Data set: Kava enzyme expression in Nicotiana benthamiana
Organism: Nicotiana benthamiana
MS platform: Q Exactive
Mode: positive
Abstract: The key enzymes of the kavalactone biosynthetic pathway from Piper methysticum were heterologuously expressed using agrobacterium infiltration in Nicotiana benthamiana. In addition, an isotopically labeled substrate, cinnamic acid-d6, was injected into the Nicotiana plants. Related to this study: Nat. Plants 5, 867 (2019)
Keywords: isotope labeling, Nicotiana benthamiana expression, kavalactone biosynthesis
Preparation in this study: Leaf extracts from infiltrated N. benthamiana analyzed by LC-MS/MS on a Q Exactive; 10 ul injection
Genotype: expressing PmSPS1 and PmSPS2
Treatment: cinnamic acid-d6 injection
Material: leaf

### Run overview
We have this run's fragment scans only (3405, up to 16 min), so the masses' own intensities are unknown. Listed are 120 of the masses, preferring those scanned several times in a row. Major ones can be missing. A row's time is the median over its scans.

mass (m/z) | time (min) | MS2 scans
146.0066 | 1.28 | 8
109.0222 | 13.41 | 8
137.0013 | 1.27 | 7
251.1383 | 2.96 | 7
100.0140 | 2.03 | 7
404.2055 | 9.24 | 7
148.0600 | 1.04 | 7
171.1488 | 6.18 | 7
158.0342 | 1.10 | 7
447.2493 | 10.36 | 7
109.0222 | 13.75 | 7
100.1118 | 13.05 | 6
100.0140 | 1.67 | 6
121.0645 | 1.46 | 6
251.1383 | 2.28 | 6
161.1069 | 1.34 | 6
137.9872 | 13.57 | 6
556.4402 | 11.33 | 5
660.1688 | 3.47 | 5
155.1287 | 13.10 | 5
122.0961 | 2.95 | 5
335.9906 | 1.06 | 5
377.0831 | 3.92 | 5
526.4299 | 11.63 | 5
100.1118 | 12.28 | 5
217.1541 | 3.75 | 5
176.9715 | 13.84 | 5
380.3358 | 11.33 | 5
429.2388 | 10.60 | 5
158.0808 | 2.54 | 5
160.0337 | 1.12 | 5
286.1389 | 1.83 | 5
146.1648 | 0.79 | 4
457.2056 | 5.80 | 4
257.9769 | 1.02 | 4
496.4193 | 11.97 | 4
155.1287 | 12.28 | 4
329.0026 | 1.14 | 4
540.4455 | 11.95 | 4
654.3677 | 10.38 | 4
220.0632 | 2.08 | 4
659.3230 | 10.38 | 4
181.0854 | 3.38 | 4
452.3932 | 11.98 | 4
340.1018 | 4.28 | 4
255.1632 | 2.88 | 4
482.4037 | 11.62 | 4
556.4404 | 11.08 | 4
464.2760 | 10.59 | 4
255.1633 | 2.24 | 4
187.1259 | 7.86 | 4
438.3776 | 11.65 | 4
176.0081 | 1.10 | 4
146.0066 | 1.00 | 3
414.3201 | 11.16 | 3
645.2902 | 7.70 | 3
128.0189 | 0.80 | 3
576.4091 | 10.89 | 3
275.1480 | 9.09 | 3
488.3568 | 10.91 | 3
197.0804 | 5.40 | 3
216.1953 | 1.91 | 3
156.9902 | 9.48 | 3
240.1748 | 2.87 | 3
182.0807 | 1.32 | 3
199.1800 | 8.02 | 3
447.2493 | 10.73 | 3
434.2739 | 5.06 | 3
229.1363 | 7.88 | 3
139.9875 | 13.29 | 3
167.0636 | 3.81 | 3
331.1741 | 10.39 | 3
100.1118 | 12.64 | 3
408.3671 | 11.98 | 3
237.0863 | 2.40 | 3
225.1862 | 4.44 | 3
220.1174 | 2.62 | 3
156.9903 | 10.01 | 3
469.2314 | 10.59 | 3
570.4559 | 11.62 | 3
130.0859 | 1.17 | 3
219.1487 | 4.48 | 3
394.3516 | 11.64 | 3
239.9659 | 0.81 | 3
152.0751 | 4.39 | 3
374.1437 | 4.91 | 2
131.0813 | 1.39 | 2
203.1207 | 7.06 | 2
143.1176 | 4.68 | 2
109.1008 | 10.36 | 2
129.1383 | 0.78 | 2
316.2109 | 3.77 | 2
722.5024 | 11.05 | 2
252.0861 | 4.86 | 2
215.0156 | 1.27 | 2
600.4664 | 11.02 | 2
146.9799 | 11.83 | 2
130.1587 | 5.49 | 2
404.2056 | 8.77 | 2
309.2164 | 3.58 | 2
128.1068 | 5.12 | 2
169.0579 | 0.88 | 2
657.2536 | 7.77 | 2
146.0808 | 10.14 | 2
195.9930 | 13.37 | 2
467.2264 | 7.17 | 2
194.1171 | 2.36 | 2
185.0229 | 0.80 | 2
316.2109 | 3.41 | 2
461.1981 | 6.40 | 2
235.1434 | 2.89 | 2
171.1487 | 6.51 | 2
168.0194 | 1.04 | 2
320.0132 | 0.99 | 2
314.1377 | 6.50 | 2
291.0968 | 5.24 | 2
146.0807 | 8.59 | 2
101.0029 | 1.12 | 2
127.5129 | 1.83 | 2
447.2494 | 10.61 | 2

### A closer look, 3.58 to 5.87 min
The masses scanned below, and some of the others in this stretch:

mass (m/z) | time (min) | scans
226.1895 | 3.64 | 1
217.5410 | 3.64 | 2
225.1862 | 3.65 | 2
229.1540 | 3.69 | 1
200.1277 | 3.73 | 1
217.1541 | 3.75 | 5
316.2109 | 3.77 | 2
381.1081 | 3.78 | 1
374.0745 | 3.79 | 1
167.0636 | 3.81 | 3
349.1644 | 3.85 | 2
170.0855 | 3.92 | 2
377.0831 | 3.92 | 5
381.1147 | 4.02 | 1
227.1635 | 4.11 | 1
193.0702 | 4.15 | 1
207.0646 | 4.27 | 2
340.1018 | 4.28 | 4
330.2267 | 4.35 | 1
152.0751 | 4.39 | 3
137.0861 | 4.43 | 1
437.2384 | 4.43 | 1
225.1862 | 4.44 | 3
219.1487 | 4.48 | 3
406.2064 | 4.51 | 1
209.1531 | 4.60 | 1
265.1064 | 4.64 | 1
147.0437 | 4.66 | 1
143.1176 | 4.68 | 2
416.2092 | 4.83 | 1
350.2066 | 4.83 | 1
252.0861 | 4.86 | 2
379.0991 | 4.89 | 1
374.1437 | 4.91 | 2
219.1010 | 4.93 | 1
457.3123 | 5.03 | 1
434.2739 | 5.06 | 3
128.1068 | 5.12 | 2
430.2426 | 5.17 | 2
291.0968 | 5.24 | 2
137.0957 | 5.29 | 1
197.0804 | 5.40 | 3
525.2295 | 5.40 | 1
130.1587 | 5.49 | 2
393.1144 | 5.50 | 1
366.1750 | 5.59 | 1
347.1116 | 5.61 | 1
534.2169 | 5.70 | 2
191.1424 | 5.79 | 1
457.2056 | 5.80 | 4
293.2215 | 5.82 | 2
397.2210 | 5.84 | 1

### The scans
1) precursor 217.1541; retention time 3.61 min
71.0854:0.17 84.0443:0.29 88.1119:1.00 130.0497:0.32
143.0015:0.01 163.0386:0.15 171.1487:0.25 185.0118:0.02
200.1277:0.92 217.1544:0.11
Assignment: C10H21N2O3+; most likely C10H20N2O3 as [M+H]+. No structure assigned. Confidence 1.00. Likely class: Carboxylic acids and derivatives.
Candidates for C10H20N2O3 [M+H]+, with the chance of each:
  2-amino-5-oxo-5-(pentylamino)pentanoic acid, CCCCCNC(=O)CCC(N)C(=O)O (0.17)
  CC(C)CCNC(=O)CCC(N)C(=O)O (in silico) (0.08)
  2-amino-5-(2-methylbutylamino)-5-oxopentanoic acid, CCC(C)CNC(=O)CCC(N)C(=O)O (in silico) (0.05)
  none of these (0.70)
Assigned peaks:
  71.0854 C5H11+
  84.0443 C4H6NO+
  88.1119 C5H14N+
  130.0497 C5H8NO3+ (C5H13N lost)
  171.1487 C9H19N2O+ (CH2O2 lost)
  200.1277 C10H18NO3+ (NH3 lost)
  217.1544 C10H21N2O3+ precursor

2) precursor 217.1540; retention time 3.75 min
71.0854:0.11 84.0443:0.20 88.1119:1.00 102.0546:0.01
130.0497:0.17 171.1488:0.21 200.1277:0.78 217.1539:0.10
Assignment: C10H21N2O3+; most likely C10H20N2O3 as [M+H]+. No structure assigned. Confidence 1.00. Likely class: Carboxylic acids and derivatives.
Candidates for C10H20N2O3 [M+H]+, with the chance of each:
  2-amino-5-oxo-5-(pentylamino)pentanoic acid, CCCCCNC(=O)CCC(N)C(=O)O (0.17)
  CC(C)CCNC(=O)CCC(N)C(=O)O (in silico) (0.08)
  2-amino-5-(2-methylbutylamino)-5-oxopentanoic acid, CCC(C)CNC(=O)CCC(N)C(=O)O (in silico) (0.05)
  none of these (0.70)
Assigned peaks:
  71.0854 C5H11+
  84.0443 C4H6NO+
  88.1119 C5H14N+
  130.0497 C5H8NO3+ (C5H13N lost)
  171.1488 C9H19N2O+ (CH2O2 lost)
  200.1277 C10H18NO3+ (NH3 lost)
  217.1539 C10H21N2O3+ precursor

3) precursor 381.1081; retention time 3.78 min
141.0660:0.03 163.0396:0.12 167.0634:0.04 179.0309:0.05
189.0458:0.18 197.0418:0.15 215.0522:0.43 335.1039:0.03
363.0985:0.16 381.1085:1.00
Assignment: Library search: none. Formula candidates: C15H22N2NaO6S+, score 0.10. Neutral losses: H2O to 363.0985. Small ions: 141.0660 C6H9N2O2+.

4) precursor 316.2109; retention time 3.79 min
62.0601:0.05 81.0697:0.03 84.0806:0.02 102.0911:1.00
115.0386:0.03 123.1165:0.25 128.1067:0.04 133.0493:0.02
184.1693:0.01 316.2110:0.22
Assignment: C16H30NO5+; most likely C16H29NO5 as [M+H]+. No structure assigned. Confidence 0.91. Likely class: Fatty Acyls.
Candidates for C16H29NO5 [M+H]+, with the chance of each:
  COC(=O)CCC(=O)OCCN1C(C)(C)CC(O)CC1(C)C (0.11)
  CC1(C)CC(OC(=O)CCCC(=O)O)CC(C)(C)N1CCO (in silico) (0.03)
  COC(=O)CCC(=O)OC1CC(C)(C)N(CCO)C(C)(C)C1 (in silico) (0.03)
  none of these (0.83)
Assigned peaks:
  62.0601 C2H8NO+
  102.0911 C5H12NO+
  123.1165 C9H15+
  316.2110 C16H30NO5+ precursor

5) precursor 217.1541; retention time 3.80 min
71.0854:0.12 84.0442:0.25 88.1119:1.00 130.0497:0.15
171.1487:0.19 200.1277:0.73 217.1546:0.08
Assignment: C10H21N2O3+; most likely C10H20N2O3 as [M+H]+. No structure assigned. Confidence 1.00. Likely class: Carboxylic acids and derivatives.
Candidates for C10H20N2O3 [M+H]+, with the chance of each:
  2-amino-5-oxo-5-(pentylamino)pentanoic acid, CCCCCNC(=O)CCC(N)C(=O)O (0.17)
  CC(C)CCNC(=O)CCC(N)C(=O)O (in silico) (0.08)
  2-amino-5-(2-methylbutylamino)-5-oxopentanoic acid, CCC(C)CNC(=O)CCC(N)C(=O)O (in silico) (0.05)
  none of these (0.70)
Assigned peaks:
  71.0854 C5H11+
  84.0442 C4H6NO+
  88.1119 C5H14N+
  130.0497 C5H8NO3+ (C5H13N lost)
  171.1487 C9H19N2O+ (CH2O2 lost)
  200.1277 C10H18NO3+ (NH3 lost)
  217.1546 C10H21N2O3+ precursor

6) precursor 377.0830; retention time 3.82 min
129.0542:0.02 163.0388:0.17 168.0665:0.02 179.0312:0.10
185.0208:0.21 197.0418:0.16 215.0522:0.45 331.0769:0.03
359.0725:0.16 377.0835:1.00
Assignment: Putatively Chlorogenic Acid (C16H18O9, [M+Na]+): O=C(C=Cc1ccc(O)c(O)c1)OC1CC(O)(C(=O)O)CC(O)C1O. Belongs to Organic oxygen compounds / Organooxygen compounds.
Assigned peaks:
  163.0388 C9H7O3+ caffeoyl acylium
  179.0312 C7H8NaO4+
  185.0208 C9H6NaO3+
  197.0418 C7H10NaO5+
  215.0522 C7H12NaO6+
  359.0725 C16H16NaO8+ (H2O lost)
  377.0835 C16H18NaO9+ precursor

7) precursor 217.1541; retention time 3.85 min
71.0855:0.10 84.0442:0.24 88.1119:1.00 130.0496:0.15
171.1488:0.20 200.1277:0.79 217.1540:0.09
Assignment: C10H21N2O3+; most likely C10H20N2O3 as [M+H]+. No structure assigned. Confidence 1.00. Likely class: Carboxylic acids and derivatives.
Candidates for C10H20N2O3 [M+H]+, with the chance of each:
  2-amino-5-oxo-5-(pentylamino)pentanoic acid, CCCCCNC(=O)CCC(N)C(=O)O (0.17)
  CC(C)CCNC(=O)CCC(N)C(=O)O (in silico) (0.08)
  2-amino-5-(2-methylbutylamino)-5-oxopentanoic acid, CCC(C)CNC(=O)CCC(N)C(=O)O (in silico) (0.05)
  none of these (0.70)
Assigned peaks:
  71.0855 C5H11+
  84.0442 C4H6NO+
  88.1119 C5H14N+
  130.0496 C5H8NO3+ (C5H13N lost)
  171.1488 C9H19N2O+ (CH2O2 lost)
  200.1277 C10H18NO3+ (NH3 lost)
  217.1540 C10H21N2O3+ precursor

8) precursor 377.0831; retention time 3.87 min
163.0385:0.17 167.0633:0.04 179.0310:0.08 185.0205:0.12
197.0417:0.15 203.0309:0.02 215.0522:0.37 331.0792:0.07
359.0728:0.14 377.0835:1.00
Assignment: Putatively Chlorogenic Acid (C16H18O9, [M+Na]+): O=C(C=Cc1ccc(O)c(O)c1)OC1CC(O)(C(=O)O)CC(O)C1O. Class: Organooxygen compounds.
Assigned peaks:
  163.0385 C9H7O3+ caffeoyl acylium
  179.0310 C7H8NaO4+
  185.0205 C9H6NaO3+
  197.0417 C7H10NaO5+
  215.0522 C7H12NaO6+
  359.0728 C16H16NaO8+ (H2O lost)
  377.0835 C16H18NaO9+ precursor

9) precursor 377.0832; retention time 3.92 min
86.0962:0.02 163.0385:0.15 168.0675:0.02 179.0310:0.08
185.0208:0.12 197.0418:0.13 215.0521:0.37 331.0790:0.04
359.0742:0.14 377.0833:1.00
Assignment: Level 2: Chlorogenic Acid | C16H18O9 | [M+Na]+ | O=C(C=Cc1ccc(O)c(O)c1)OC1CC(O)(C(=O)O)CC(O)C1O. (Organic oxygen compounds / Organooxygen compounds).
Assigned peaks:
  163.0385 C9H7O3+ caffeoyl acylium
  179.0310 C7H8NaO4+
  185.0208 C9H6NaO3+
  197.0418 C7H10NaO5+
  215.0521 C7H12NaO6+
  377.0833 C16H18NaO9+ precursor

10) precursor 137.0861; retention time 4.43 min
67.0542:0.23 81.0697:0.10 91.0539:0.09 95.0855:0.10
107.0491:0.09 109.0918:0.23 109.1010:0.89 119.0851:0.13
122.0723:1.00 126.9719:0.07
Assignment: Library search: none. No confident formula. Neutral losses: CO to 109.0918.

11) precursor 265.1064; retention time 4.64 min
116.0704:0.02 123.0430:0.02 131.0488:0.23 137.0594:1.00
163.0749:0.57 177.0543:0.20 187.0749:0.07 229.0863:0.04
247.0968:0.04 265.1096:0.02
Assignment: C14H17O5+; most likely C14H16O5 as [M+H]+. No structure assigned. Confidence 0.76.
Candidates for C14H16O5 [M+H]+, with the chance of each:
  COc1cc(CCC2CC(O)=CC(=O)O2)ccc1O (in silico) (0.12)
  none of these (0.88)
Assigned peaks:
  131.0488 C9H7O+
  137.0594 C8H9O2+
  163.0749 C10H11O2+
  177.0543 C10H9O3+ (C4H8O2 lost)
  187.0749 C12H11O2+ (C2H6O3 lost)
  265.1096 C14H17O5+ precursor

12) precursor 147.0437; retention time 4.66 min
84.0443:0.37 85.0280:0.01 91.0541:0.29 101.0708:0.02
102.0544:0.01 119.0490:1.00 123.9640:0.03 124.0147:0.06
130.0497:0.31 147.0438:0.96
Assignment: Composition C9H7O2+; not identified further. Confidence 1.00.
Assigned peaks:
  91.0541 C7H7+ (C2O2 lost)
  119.0490 C8H7O+ (CO lost)
  147.0438 C9H7O2+ precursor

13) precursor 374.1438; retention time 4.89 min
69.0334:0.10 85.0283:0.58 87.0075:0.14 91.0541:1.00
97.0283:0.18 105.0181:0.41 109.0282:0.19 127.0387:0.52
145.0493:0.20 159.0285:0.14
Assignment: [M+NH4]+ of C16H20O9; a weak lead is O=C(O)CC(=O)OCC1OC(OCc2ccccc2)C(O)C(O)C1O or something close to it. Confidence 0.56. Likely class: Organooxygen compounds.
Assigned peaks:
  69.0334 C4H5O+
  85.0283 C4H5O2+
  87.0075 C3H3O3+
  91.0541 C7H7+
  97.0283 C5H5O2+
  105.0181 C3H5O4+
  109.0282 C6H5O2+
  127.0387 C6H7O3+
  145.0493 C6H9O4+
  159.0285 C6H7O5+

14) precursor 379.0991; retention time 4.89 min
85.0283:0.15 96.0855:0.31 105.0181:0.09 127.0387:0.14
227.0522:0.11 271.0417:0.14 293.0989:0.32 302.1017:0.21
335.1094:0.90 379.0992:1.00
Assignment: Appears at about the same time as scan 13, and the two masses fit one molecule, C16H20O9, as [M+NH4]+ there and [M+Na]+ here. So this ion is probably C16H20NaO9+.
Candidates for C16H20O9 [M+Na]+, with the chance of each:
  O=C(O)CC(=O)OCC1OC(OCc2ccccc2)C(O)C(O)C1O (0.44)
  Cc1ccc(OC2OC(COC(=O)CC(=O)O)C(O)C(O)C2O)cc1 (in silico) (0.04)
  none of these (0.52)
Assigned peaks:
  85.0283 C4H5O2+
  105.0181 C3H5O4+
  127.0387 C6H7O3+
  227.0522 C8H12NaO6+
  271.0417 C9H12NaO8+
  293.0989 C13H18NaO6+ (C3H2O3 lost)
  335.1094 C15H20NaO7+ (CO2 lost)
  379.0992 C16H20NaO9+ precursor

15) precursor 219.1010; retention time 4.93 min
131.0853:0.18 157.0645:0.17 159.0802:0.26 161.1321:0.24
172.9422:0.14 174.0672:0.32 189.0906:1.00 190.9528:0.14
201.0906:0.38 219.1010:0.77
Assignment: Composition C13H15O3+; not identified further. May be an in-source fragment. Confidence 1.00.
Assigned peaks:
  131.0853 C10H11+ (C3H4O3 lost)
  157.0645 C11H9O+ (C2H6O2 lost)
  159.0802 C11H11O+ (C2H4O2 lost)
  174.0672 C11H10O2+•
  189.0906 C12H13O2+ (CH2O lost)
  201.0906 C13H13O2+ (H2O lost)
  219.1010 C13H15O3+ precursor

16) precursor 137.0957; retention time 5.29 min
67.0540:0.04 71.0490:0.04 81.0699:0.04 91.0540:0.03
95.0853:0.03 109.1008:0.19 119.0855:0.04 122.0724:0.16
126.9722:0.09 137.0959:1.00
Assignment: Composition C9H13O+; not identified further. Confidence 1.00.
Candidates for C9H12O [M+H]+, with the chance of each:
  1-(5-methylcyclohexa-1,4-dien-1-yl)ethanone, CC(=O)C1=CCC=C(C)C1 (0.05)
  1-(4-methylcyclohexa-1,4-dien-1-yl)ethanone, CC(=O)C1=CCC(C)=CC1 (0.05)
  none of these (0.90)
Assigned peaks:
  67.0540 C5H7+ (C4H6O lost)
  71.0490 C4H7O+ (C5H6 lost)
  81.0699 C6H9+ (C3H4O lost)
  91.0540 C7H7+ (C2H6O lost)
  95.0853 C7H11+ (C2H2O lost)
  109.1008 C8H13+ (CO lost)
  119.0855 C9H11+ (H2O lost)
  122.0724 C8H10O+•
  137.0959 C9H13O+ precursor

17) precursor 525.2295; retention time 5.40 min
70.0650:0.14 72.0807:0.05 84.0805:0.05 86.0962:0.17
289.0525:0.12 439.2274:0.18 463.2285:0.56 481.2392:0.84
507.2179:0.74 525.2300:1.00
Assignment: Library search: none. No confident formula. Neutral losses: CO2 to 481.2392. Small ions: 86.0962 C5H12N+, 84.0805 C5H10N+, 72.0807 C4H10N+, 70.0650 C4H8N+.

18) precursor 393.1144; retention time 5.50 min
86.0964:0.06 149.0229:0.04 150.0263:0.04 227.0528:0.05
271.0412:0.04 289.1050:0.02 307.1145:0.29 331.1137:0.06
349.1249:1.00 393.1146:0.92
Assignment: C17H22NaO9+; most likely C17H22O9 as [M+Na]+. No structure assigned. Confidence 0.98. Likely class: Organooxygen compounds.
Assigned peaks:
  227.0528 C8H12NaO6+
  271.0412 C9H12NaO8+
  307.1145 C14H20NaO6+ (C3H2O3 lost)
  331.1137 C16H20NaO6+ (CH2O3 lost)
  349.1249 C16H22NaO7+ (CO2 lost)
  393.1146 C17H22NaO9+ precursor

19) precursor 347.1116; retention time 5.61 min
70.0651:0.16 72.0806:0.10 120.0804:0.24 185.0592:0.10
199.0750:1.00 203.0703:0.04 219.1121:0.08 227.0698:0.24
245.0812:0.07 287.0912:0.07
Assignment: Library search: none. No confident formula. Neutral losses: C6H10O5 to 185.0592. Small ions: 120.0804 C8H10N+, 72.0806 C4H10N+, 70.0651 C4H8N+.

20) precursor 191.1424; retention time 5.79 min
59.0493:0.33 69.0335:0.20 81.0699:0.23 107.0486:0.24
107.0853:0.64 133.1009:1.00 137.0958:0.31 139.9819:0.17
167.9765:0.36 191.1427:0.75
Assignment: Composition C13H19O+; not identified further. Confidence 1.00.
Candidates, with the chance of each:
  CC1=CC(=O)CC(C)(C)C1C=CC(C)O as [M+H-H2O]+ (0.08)
  4-(2,6,6-Trimethylcyclohexa-1,3-dienyl)but-3-en-2-one, CC(=O)C=CC1=C(C)C=CCC1(C)C as [M+H]+ (0.05)
  CC(=O)C=CC1C(C)=CCC(O)C1(C)C as [M+H-H2O]+ (0.04)
  Megastigmatrienone, C=CC=CC1C(C)=CC(=O)CC1(C)C as [M+H]+ (0.03)
  none of these (0.80)
Assigned peaks:
  59.0493 C3H7O+
  69.0335 C4H5O+
  81.0699 C6H9+
  107.0486 C7H7O+ (C6H12 lost)
  107.0853 C8H11+ (C5H8O lost)
  133.1009 C10H13+ (C3H6O lost)
  137.0958 C9H13O+ (C4H6 lost)
  191.1427 C13H19O+ precursor

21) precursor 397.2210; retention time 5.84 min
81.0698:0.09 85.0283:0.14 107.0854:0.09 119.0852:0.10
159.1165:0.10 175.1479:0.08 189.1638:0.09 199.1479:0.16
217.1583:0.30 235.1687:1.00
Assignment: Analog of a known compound (CC1=C2CC(=O)C(C)C2CC(O)(C(C)(C)O)C(OC2OC(CO)C(O)C(O)C2O)C1); mass difference -34.0055, -H2O2. 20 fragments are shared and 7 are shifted. Ion C21H33O7+, neutral C21H32O7. Treat the relationship as a lead only.
Assigned peaks:
  81.0698 C6H9+
  85.0283 C4H5O2+
  107.0854 C8H11+
  119.0852 C9H11+
  159.1165 C12H15+
  175.1479 C13H19+
  199.1479 C15H19+
  217.1583 C15H21O+
  235.1687 C15H23O2+

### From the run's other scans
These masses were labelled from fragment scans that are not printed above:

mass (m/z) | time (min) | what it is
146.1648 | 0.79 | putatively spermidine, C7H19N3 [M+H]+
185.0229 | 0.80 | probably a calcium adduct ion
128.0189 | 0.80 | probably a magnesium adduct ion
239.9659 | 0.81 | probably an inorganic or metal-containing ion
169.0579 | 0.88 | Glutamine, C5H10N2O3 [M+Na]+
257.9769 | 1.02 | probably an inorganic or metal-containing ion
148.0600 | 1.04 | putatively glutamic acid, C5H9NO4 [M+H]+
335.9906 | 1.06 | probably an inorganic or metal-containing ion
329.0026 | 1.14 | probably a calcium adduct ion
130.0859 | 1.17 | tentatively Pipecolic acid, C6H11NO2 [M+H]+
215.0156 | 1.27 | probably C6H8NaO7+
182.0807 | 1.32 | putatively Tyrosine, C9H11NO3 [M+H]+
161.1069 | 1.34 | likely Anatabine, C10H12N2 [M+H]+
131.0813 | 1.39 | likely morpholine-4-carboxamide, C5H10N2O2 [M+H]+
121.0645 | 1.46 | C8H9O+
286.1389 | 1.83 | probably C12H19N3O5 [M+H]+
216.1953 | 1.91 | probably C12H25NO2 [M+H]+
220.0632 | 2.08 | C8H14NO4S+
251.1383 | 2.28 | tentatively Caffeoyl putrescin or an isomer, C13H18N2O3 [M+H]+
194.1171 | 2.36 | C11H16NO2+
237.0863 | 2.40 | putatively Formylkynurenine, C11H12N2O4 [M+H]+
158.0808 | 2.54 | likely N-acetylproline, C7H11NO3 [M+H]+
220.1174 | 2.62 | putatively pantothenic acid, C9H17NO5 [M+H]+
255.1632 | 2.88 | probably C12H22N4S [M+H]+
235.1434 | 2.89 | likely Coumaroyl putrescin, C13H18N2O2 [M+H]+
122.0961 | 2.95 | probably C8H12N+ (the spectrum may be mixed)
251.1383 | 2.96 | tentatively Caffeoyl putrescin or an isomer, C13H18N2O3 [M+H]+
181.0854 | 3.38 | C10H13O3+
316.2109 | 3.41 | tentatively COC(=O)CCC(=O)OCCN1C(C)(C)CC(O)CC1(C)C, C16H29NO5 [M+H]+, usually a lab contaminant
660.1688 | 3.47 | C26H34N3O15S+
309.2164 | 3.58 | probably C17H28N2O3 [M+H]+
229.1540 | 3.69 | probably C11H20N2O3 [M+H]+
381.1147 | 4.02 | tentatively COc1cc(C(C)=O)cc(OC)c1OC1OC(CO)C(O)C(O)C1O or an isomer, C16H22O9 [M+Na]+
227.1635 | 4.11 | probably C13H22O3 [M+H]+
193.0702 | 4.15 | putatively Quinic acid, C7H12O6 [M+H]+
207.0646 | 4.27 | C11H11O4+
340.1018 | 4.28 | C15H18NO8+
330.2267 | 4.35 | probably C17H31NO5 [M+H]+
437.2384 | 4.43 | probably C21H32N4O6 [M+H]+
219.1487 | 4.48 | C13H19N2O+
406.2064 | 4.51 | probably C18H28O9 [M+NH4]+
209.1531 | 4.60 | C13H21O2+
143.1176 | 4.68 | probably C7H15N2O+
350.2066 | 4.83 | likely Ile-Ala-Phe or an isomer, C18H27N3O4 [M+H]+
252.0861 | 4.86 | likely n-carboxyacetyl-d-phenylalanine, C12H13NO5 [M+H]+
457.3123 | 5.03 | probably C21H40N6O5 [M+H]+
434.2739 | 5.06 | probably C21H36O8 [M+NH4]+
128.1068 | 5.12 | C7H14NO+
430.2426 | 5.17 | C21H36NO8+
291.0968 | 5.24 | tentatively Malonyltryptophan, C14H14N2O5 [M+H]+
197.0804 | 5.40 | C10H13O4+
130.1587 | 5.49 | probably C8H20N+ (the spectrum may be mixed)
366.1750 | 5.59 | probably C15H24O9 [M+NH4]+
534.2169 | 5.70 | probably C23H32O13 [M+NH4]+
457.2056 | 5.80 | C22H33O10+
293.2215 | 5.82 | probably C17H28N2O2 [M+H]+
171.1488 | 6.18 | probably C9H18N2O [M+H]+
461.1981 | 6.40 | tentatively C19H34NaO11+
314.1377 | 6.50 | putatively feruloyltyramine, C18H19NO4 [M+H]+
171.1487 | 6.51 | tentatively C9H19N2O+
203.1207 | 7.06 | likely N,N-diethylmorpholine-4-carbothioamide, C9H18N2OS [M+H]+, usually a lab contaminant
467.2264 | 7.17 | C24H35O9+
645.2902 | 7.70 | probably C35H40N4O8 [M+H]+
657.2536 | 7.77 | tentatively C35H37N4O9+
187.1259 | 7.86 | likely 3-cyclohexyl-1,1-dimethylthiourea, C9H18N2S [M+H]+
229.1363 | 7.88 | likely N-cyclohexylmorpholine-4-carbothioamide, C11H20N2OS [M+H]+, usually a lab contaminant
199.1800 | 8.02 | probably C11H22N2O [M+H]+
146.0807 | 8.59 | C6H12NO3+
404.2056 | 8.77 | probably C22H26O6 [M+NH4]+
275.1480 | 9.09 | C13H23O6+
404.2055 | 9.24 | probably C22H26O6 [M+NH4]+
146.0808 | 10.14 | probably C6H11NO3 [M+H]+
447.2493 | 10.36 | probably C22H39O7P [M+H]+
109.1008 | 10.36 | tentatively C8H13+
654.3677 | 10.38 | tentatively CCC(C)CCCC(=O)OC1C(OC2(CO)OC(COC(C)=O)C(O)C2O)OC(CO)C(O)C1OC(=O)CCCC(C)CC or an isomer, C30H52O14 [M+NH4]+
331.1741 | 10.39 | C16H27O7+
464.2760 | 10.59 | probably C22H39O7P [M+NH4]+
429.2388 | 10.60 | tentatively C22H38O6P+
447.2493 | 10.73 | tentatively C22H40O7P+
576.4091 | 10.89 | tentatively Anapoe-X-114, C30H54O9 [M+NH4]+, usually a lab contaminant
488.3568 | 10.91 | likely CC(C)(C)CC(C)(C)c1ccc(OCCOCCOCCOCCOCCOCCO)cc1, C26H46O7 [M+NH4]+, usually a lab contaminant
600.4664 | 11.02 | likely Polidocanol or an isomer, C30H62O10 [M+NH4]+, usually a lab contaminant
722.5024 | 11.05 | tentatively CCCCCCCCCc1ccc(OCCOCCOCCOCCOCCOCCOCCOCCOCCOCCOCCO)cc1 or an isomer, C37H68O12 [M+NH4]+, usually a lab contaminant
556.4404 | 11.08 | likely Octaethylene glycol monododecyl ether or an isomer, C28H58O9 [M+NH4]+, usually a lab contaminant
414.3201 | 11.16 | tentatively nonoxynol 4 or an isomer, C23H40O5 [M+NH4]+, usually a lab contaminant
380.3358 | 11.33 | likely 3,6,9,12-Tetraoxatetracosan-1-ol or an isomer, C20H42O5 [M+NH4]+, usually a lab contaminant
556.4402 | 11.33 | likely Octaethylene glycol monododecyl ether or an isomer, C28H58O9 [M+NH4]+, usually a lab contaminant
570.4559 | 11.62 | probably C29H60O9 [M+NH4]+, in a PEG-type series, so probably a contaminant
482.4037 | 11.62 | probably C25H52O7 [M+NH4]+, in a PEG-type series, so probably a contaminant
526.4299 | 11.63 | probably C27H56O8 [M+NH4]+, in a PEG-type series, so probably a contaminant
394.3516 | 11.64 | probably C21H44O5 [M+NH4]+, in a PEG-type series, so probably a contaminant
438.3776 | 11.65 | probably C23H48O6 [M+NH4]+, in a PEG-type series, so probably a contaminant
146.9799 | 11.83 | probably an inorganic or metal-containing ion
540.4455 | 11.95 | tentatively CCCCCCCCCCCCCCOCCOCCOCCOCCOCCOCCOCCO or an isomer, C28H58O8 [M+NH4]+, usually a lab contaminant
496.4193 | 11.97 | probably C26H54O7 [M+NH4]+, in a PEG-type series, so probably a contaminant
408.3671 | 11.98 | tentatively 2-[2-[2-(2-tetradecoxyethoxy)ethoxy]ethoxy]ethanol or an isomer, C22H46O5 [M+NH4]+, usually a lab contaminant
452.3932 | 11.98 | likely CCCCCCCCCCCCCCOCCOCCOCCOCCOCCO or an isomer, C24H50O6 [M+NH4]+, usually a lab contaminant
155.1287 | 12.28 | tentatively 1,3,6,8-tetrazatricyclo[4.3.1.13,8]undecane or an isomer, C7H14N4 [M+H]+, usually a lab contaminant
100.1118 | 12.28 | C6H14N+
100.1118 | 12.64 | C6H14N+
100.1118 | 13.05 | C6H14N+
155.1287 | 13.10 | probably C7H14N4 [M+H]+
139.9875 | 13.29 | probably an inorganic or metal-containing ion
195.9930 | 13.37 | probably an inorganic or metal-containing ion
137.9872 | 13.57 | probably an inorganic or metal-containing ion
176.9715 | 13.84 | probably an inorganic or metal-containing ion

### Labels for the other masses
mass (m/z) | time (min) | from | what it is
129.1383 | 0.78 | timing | probably [M+H-NH3]+ of the molecule that gives 146.1648 (putatively spermidine)
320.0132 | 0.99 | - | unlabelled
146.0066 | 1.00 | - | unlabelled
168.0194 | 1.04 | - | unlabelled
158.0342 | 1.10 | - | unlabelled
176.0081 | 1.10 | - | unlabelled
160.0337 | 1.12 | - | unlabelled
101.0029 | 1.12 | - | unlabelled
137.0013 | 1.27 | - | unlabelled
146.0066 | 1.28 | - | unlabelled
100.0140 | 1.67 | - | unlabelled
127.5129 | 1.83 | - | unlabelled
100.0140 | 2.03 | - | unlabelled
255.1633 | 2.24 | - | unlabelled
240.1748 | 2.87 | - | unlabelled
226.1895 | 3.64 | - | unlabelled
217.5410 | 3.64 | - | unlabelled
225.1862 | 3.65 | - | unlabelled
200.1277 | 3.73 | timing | probably [M+H-NH3]+ of the molecule that gives 217.1541 (C10H20N2O3)
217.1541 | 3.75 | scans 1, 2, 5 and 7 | probably C10H20N2O3 [M+H]+
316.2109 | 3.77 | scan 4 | probably C16H29NO5 [M+H]+
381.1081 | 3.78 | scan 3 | unlabelled
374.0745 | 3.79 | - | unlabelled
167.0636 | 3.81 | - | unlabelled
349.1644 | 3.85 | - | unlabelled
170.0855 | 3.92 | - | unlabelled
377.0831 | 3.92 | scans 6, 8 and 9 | putatively Chlorogenic Acid, C16H18O9 [M+Na]+
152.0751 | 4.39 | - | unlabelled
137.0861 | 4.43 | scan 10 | unlabelled
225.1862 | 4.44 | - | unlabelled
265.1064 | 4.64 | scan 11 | probably C14H16O5 [M+H]+
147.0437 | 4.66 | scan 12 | C9H7O2+
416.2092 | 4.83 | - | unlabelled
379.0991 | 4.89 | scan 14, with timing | probably [M+Na]+ of the molecule that gives 374.1437 (tentatively O=C(O)CC(=O)OCC1OC(OCc2ccccc2)C(O)C(O)C1O or an isomer)
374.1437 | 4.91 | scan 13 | tentatively O=C(O)CC(=O)OCC1OC(OCc2ccccc2)C(O)C(O)C1O or an isomer, C16H20O9 [M+NH4]+
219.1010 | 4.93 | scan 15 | C13H15O3+
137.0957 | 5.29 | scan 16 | C9H13O+
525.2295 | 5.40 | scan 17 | unlabelled
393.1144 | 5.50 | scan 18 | probably C17H22O9 [M+Na]+
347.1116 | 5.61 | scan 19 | unlabelled
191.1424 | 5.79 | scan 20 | C13H19O+
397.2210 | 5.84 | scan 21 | C21H33O7+
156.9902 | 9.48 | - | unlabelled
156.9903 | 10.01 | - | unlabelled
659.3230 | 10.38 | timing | probably [M+Na]+ of the molecule that gives 654.3677 (C30H52O14)
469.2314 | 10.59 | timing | probably [M+Na]+ of the molecule that gives 464.2760 (C22H39O7P)
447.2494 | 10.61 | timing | probably [M+H]+ of the molecule that gives 464.2760 (C22H39O7P)
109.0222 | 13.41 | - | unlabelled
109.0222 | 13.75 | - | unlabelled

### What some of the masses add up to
- At 0.79 min, 2 masses probably come from one molecule, putatively spermidine (C7H19N3): 146.1648 [M+H]+ and 129.1383 [M+H-NH3]+.
- At 3.75 min, 2 masses probably come from one molecule, C10H20N2O3: 217.1541 [M+H]+ and 200.1277 [M+H-NH3]+.
- At 4.91 min, 2 masses probably come from one molecule, tentatively O=C(O)CC(=O)OCC1OC(OCc2ccccc2)C(O)C(O)C1O or an isomer (C16H20O9): 374.1437 [M+NH4]+ and 379.0991 [M+Na]+.
- At 10.38 min, 2 masses probably come from one molecule, tentatively CCC(C)CCCC(=O)OC1C(OC2(CO)OC(COC(C)=O)C(O)C2O)OC(CO)C(O)C1OC(=O)CCCC(C)CC or an isomer (C30H52O14): 654.3677 [M+NH4]+ and 659.3230 [M+Na]+.
- At 10.59 min, 3 masses probably come from one molecule, C22H39O7P: 464.2760 [M+NH4]+, 447.2494 [M+H]+ and 469.2314 [M+Na]+.